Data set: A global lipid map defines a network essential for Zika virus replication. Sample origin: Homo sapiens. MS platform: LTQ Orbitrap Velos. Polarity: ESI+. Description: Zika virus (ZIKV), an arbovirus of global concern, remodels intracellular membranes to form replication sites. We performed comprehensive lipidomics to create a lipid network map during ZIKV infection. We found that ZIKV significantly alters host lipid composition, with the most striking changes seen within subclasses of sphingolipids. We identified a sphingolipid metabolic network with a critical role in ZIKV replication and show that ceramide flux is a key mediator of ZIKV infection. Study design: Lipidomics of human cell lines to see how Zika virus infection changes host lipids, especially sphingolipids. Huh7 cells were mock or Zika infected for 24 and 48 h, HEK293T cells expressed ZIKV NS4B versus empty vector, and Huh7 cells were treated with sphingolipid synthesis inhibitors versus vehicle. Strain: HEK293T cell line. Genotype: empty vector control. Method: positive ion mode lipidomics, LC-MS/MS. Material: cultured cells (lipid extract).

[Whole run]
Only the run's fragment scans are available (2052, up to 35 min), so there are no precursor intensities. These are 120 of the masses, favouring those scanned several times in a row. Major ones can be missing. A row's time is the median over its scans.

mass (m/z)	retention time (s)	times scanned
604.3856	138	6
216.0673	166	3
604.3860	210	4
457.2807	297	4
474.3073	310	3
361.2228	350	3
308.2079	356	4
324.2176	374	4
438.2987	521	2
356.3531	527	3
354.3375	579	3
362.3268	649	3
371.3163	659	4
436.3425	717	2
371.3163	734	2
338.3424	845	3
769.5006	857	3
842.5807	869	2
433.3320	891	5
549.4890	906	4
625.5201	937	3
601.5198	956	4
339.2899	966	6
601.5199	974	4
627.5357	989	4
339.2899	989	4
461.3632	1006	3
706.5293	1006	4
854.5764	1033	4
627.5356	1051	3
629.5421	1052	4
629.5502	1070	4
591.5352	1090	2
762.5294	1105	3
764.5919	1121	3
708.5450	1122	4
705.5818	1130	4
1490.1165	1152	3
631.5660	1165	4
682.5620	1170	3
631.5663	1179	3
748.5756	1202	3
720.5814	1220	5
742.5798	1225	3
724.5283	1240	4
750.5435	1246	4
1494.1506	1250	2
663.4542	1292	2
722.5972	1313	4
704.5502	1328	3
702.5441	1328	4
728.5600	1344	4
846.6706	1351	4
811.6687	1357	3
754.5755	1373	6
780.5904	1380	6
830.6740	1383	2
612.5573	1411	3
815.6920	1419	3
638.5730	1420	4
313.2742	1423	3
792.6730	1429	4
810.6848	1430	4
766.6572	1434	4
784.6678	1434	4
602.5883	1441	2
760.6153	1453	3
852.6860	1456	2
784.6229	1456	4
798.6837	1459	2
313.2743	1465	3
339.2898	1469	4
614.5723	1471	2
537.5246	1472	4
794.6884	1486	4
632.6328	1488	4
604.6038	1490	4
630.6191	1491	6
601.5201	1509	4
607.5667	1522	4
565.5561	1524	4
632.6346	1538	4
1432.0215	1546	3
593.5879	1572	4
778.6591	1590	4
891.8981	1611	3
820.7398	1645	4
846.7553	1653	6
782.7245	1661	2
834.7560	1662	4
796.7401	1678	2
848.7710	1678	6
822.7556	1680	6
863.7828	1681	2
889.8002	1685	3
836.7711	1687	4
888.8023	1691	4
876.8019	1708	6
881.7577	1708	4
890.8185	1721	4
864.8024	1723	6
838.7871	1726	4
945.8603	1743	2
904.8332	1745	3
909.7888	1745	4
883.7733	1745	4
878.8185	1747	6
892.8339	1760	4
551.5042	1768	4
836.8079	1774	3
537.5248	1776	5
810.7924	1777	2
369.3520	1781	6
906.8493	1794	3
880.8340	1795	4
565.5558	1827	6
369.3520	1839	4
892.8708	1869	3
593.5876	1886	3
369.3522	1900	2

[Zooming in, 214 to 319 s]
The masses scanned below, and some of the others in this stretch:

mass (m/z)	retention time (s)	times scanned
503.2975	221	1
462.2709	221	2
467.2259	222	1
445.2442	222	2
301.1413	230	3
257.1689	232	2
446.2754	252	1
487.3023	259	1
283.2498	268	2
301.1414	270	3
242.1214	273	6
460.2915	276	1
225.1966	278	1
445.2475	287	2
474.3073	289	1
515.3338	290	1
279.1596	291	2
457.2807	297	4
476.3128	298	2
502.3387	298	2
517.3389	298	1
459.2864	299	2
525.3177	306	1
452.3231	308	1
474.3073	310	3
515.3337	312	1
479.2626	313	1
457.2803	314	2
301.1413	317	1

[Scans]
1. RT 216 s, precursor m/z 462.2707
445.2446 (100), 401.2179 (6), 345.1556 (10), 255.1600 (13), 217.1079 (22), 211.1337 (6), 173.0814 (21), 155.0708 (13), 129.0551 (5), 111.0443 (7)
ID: Ion C22H40NO9+, likely [M+NH4]+ of C22H36O9; structure open.
Peaks:
445.2446 = C22H37O9+ (NH3 lost)
401.2179 = C20H33O8+ (C2H7NO lost)
345.1556 = C16H25O8+
255.1600 = C14H23O4+
217.1079 = C10H17O5+
211.1337 = C12H19O3+
173.0814 = C8H13O4+
155.0708 = C8H11O3+
129.0551 = C6H9O3+
111.0443 = C6H7O2+

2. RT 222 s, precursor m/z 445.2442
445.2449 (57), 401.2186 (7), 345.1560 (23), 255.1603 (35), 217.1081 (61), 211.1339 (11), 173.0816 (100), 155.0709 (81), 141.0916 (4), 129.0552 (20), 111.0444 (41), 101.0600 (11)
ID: Appears at about the same time as scan 1, and the two masses fit one molecule, C22H36O9, as [M+NH4]+ there and [M+H]+ here. So this ion is probably C22H37O9+.
Peaks:
445.2449 = C22H37O9+ (precursor)
401.2186 = C20H33O8+ (C2H4O lost)
345.1560 = C16H25O8+
255.1603 = C14H23O4+
217.1081 = C10H17O5+
211.1339 = C12H19O3+
173.0816 = C8H13O4+
155.0709 = C8H11O3+
141.0916 = C8H13O2+
129.0552 = C6H9O3+
111.0444 = C6H7O2+
101.0600 = C5H9O2+

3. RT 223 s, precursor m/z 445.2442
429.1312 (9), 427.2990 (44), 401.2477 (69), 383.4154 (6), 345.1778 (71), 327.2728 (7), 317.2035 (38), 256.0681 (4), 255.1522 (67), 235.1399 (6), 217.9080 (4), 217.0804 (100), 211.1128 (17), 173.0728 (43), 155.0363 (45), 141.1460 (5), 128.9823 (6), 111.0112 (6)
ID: Elutes with scan 1, and together they fit one molecule, C22H36O9, as [M+NH4]+ there and [M+H]+ here. That would make the ion C22H37O9+.

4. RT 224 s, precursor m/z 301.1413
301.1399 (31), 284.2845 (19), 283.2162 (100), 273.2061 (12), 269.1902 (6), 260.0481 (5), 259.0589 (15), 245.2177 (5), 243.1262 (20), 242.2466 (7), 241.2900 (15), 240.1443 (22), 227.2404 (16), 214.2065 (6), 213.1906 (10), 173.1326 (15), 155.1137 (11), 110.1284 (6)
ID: Ion formula C16H22NaO4+; adduct and structure open. Another ion of the same compound would help confirm this. Some main peaks are unassigned, so the spectrum may be mixed.

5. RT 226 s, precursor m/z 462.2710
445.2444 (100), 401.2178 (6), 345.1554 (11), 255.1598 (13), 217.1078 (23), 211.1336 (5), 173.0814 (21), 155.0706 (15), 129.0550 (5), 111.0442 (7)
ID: Ion C22H40NO9+, likely [M+NH4]+ of C22H36O9; structure open.
Peaks:
445.2444 = C22H37O9+ (NH3 lost)
401.2178 = C20H33O8+ (C2H7NO lost)
345.1554 = C16H25O8+
255.1598 = C14H23O4+
217.1078 = C10H17O5+
211.1336 = C12H19O3+
173.0814 = C8H13O4+
155.0706 = C8H11O3+
129.0550 = C6H9O3+
111.0442 = C6H7O2+

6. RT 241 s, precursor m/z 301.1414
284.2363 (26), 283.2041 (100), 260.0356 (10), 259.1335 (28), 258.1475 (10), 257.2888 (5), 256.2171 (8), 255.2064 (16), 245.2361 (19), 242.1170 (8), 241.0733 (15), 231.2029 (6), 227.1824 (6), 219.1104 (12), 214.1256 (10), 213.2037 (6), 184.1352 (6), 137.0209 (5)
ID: Ion formula C16H22NaO4+; adduct and structure open. Another ion of the same compound would help confirm this. Some main peaks are unassigned, so the spectrum may be mixed.

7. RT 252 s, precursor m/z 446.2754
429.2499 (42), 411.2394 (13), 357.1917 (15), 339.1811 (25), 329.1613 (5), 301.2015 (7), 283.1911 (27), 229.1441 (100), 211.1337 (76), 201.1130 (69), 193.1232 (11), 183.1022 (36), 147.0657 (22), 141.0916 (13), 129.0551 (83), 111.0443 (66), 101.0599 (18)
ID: Ion C22H40NO8+, likely [M+NH4]+ of C22H36O8; structure open.
Peaks:
429.2499 = C22H37O8+ (NH3 lost)
411.2394 = C22H35O7+ (H2O + NH3 lost)
357.1917 = C18H29O7+ (C4H11NO lost)
329.1613 = C16H25O7+
301.2015 = C16H29O5+
283.1911 = C16H27O4+
229.1441 = C12H21O4+
211.1337 = C12H19O3+
201.1130 = C10H17O4+
193.1232 = C12H17O2+
183.1022 = C10H15O3+
147.0657 = C6H11O4+
141.0916 = C8H13O2+
129.0551 = C6H9O3+
111.0443 = C6H7O2+
101.0599 = C5H9O2+
Chance of each structure for C22H36O8 [M+NH4]+:
O=C1CCCCC(=O)OCCCCOC(=O)CCCCC(=O)OCCCCCCO1 (in silico) (0.09)
CC1(C)COC(=O)CCCCC(=O)OCC(C)(C)COC(=O)CCCCC(=O)OC1 (0.04)
O=C1CCCCCCC(=O)OCCCCOC(=O)CCCCC(=O)OCCCCO1 (in silico) (0.03)
other (0.84)

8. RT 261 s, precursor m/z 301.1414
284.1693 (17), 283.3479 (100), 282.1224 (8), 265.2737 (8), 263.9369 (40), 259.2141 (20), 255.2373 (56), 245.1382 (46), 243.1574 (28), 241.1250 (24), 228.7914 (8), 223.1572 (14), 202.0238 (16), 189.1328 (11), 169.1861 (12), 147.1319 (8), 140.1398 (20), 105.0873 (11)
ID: Ion formula C16H22NaO4+; adduct and structure open. Another ion of the same compound would help confirm this. Some main peaks are unassigned, so the spectrum may be mixed.

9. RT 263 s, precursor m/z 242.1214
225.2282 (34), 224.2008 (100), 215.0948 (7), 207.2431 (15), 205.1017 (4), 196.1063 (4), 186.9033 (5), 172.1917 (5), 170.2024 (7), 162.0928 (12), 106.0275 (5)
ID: Best ion formula, uncertain: C12H20NO2S+. A better scan would help confirm this. Some main peaks are unassigned, so the spectrum may be mixed.

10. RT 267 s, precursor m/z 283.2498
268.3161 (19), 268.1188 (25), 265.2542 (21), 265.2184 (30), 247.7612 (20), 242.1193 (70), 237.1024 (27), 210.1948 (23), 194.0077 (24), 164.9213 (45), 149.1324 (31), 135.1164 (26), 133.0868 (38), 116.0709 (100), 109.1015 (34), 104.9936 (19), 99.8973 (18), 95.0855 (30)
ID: No annotation.

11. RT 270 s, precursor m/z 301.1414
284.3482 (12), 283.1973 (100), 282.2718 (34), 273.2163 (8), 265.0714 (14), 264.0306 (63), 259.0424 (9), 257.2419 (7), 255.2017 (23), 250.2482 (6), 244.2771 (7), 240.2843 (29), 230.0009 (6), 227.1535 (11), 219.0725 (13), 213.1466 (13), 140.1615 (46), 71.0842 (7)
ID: Ion formula C16H22NaO4+; adduct and structure open. Another ion of the same compound would help confirm this. Some main peaks are unassigned, so the spectrum may be mixed.

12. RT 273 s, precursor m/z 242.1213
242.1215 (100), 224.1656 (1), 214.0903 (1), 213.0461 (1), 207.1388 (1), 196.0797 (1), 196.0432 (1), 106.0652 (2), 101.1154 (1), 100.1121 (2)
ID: Best ion formula, uncertain: C12H20NO2S+. A better scan would help confirm this.
Peaks:
242.1215 = C12H20NO2S+ (precursor)
214.0903 = C10H16NO2S+ (C2H4 lost)
196.0797 = C10H14NOS+ (C2H6O lost)
106.0652 = C7H8N+
100.1121 = C6H14N+

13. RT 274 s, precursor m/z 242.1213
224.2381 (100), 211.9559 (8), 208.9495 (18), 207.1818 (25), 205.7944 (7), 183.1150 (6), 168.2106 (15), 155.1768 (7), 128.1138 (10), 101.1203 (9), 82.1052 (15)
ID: Best ion formula, uncertain: C12H20NO2S+. A better scan would help confirm this. Some main peaks are unassigned, so the spectrum may be mixed.

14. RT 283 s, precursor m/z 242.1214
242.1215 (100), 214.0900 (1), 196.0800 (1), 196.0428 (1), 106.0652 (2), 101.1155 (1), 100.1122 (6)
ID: Best ion formula, uncertain: C12H20NO2S+. A better scan would help confirm this.
Peaks:
242.1215 = C12H20NO2S+ (precursor)
214.0900 = C10H16NO2S+ (C2H4 lost)
196.0800 = C10H14NOS+ (C2H6O lost)
106.0652 = C7H8N+
100.1122 = C6H14N+

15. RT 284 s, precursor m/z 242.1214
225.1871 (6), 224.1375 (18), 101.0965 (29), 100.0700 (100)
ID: Best ion formula, uncertain: C12H20NO2S+. A better scan would help confirm this. Some main peaks are unassigned, so the spectrum may be mixed.

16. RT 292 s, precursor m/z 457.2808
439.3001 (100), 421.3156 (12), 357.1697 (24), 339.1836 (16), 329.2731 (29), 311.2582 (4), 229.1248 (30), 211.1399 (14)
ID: Best ion formula, uncertain: C24H41O8+. A better scan would help confirm this. Some main peaks are unassigned, so the spectrum may be mixed.

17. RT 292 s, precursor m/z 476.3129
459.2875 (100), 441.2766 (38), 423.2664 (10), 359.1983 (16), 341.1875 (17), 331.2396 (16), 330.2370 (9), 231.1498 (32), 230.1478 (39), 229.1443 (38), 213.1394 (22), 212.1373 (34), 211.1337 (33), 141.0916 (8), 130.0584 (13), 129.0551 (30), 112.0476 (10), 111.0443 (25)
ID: Best ion formula, uncertain: C24H44NO8+. The selected precursor is its M+2 isotope peak.

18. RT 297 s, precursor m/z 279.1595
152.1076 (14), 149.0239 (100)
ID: Ion C16H23O4+, likely [M+H]+ of C16H22O4; structure open.
Peaks:
149.0239 = C8H5O3+
Chance of each structure for C16H22O4 [M+H]+:
Diisobutyl phthalate, CC(C)COC(=O)c1ccccc1C(=O)OCC(C)C (0.27)
Dibutyl phthalate, CCCCOC(=O)c1ccccc1C(=O)OCCCC (0.08)
Octyl hydrogen phthalate, CCCCCCCCOC(=O)c1ccccc1C(=O)O (0.06)
other (0.59)

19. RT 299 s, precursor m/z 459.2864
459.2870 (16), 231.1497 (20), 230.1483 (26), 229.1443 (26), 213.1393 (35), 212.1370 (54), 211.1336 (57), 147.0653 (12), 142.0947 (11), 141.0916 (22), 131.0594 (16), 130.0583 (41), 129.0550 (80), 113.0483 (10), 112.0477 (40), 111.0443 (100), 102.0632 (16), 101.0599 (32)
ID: Best ion formula, uncertain: C24H41O8+. The selected precursor is its M+2 isotope peak.

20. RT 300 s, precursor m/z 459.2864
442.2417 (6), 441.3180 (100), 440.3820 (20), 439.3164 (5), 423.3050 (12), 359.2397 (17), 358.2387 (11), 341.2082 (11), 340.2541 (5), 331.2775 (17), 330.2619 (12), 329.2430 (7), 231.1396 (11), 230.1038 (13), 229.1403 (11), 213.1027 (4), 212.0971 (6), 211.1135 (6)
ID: Best ion formula, uncertain: C24H41O8+. The selected precursor is its M+2 isotope peak.

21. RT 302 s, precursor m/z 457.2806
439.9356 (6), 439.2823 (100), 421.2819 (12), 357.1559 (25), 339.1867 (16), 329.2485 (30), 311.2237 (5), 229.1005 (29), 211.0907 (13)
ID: Best ion formula, uncertain: C24H41O8+. A better scan would help confirm this. Some main peaks are unassigned, so the spectrum may be mixed.

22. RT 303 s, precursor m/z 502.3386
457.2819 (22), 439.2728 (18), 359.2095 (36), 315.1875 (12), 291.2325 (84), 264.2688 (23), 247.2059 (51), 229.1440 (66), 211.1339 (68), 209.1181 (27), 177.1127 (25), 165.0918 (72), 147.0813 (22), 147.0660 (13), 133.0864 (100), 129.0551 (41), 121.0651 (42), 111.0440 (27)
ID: Mass differences fit C2H7N to 457.2819. Small ions: 165.0918 C10H13O2+, 133.0864 C6H13O3+, 129.0551 C6H9O3+, 121.0651 C8H9O+. Commonly read as 133.0864 (polyethylene glycol unit), though other structures fit.

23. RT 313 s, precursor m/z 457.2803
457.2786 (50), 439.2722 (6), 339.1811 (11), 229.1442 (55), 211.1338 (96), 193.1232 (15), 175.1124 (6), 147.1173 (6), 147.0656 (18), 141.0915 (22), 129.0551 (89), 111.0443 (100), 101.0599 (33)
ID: Best ion formula, uncertain: C24H41O8+.
Peaks:
457.2786 = C24H41O8+ (precursor)
439.2722 = C24H39O7+ (H2O lost)
339.1811 = C18H27O6+
229.1442 = C12H21O4+
211.1338 = C12H19O3+
193.1232 = C12H17O2+
175.1124 = C12H15O+
147.1173 = C11H15+
147.0656 = C6H11O4+
141.0915 = C8H13O2+
129.0551 = C6H9O3+
111.0443 = C6H7O2+
101.0599 = C5H9O2+

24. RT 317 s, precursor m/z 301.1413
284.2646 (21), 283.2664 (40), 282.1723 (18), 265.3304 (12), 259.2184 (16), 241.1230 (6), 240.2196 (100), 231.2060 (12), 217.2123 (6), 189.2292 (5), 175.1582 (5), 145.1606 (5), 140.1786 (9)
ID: Ion formula C16H22NaO4+; adduct and structure open. Another ion of the same compound would help confirm this. Some main peaks are unassigned, so the spectrum may be mixed.

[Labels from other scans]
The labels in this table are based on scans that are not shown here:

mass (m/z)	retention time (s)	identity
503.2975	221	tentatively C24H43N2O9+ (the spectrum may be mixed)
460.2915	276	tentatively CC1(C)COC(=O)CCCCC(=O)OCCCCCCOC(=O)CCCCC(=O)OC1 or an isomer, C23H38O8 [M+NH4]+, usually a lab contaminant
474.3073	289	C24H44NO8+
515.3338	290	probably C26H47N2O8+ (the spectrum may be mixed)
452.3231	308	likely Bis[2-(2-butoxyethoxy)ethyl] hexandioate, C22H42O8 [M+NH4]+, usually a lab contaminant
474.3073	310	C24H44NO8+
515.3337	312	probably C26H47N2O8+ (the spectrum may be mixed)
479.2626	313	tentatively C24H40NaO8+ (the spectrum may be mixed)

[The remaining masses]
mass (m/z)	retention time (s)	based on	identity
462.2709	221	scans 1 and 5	probably C22H36O9 [M+NH4]+
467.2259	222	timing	probably [M+Na]+ of the molecule that gives 462.2709 (C22H36O9)
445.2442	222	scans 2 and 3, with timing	probably [M+H]+ of the molecule that gives 462.2709 (C22H36O9)
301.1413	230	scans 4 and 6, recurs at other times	probably C16H22NaO4+ (the spectrum may be mixed) (perhaps background, or a peak's tail)
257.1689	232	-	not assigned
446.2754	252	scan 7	probably C22H36O8 [M+NH4]+
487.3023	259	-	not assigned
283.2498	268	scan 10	not assigned
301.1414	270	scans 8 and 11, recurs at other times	probably C16H22NaO4+ (the spectrum may be mixed) (perhaps background, or a peak's tail)
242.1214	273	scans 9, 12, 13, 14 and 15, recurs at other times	tentatively C12H20NO2S+ (the spectrum may be mixed) (perhaps background, or a peak's tail)
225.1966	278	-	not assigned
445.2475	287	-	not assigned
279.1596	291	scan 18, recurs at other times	probably C16H22O4 [M+H]+ (perhaps background, or a peak's tail)
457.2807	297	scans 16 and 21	tentatively C24H41O8+ (the spectrum may be mixed)
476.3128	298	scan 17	perhaps an isotope peak of C24H44NO8+
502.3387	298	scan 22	not assigned
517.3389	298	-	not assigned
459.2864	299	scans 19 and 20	perhaps an isotope peak of C24H41O8+
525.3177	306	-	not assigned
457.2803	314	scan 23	tentatively C24H41O8+
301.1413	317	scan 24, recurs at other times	probably C16H22NaO4+ (the spectrum may be mixed) (perhaps background, or a peak's tail)

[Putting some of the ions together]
- At 221 s, 3 masses probably come from one molecule, C22H36O9: 462.2709 [M+NH4]+, 445.2442 [M+H]+ and 467.2259 [M+Na]+.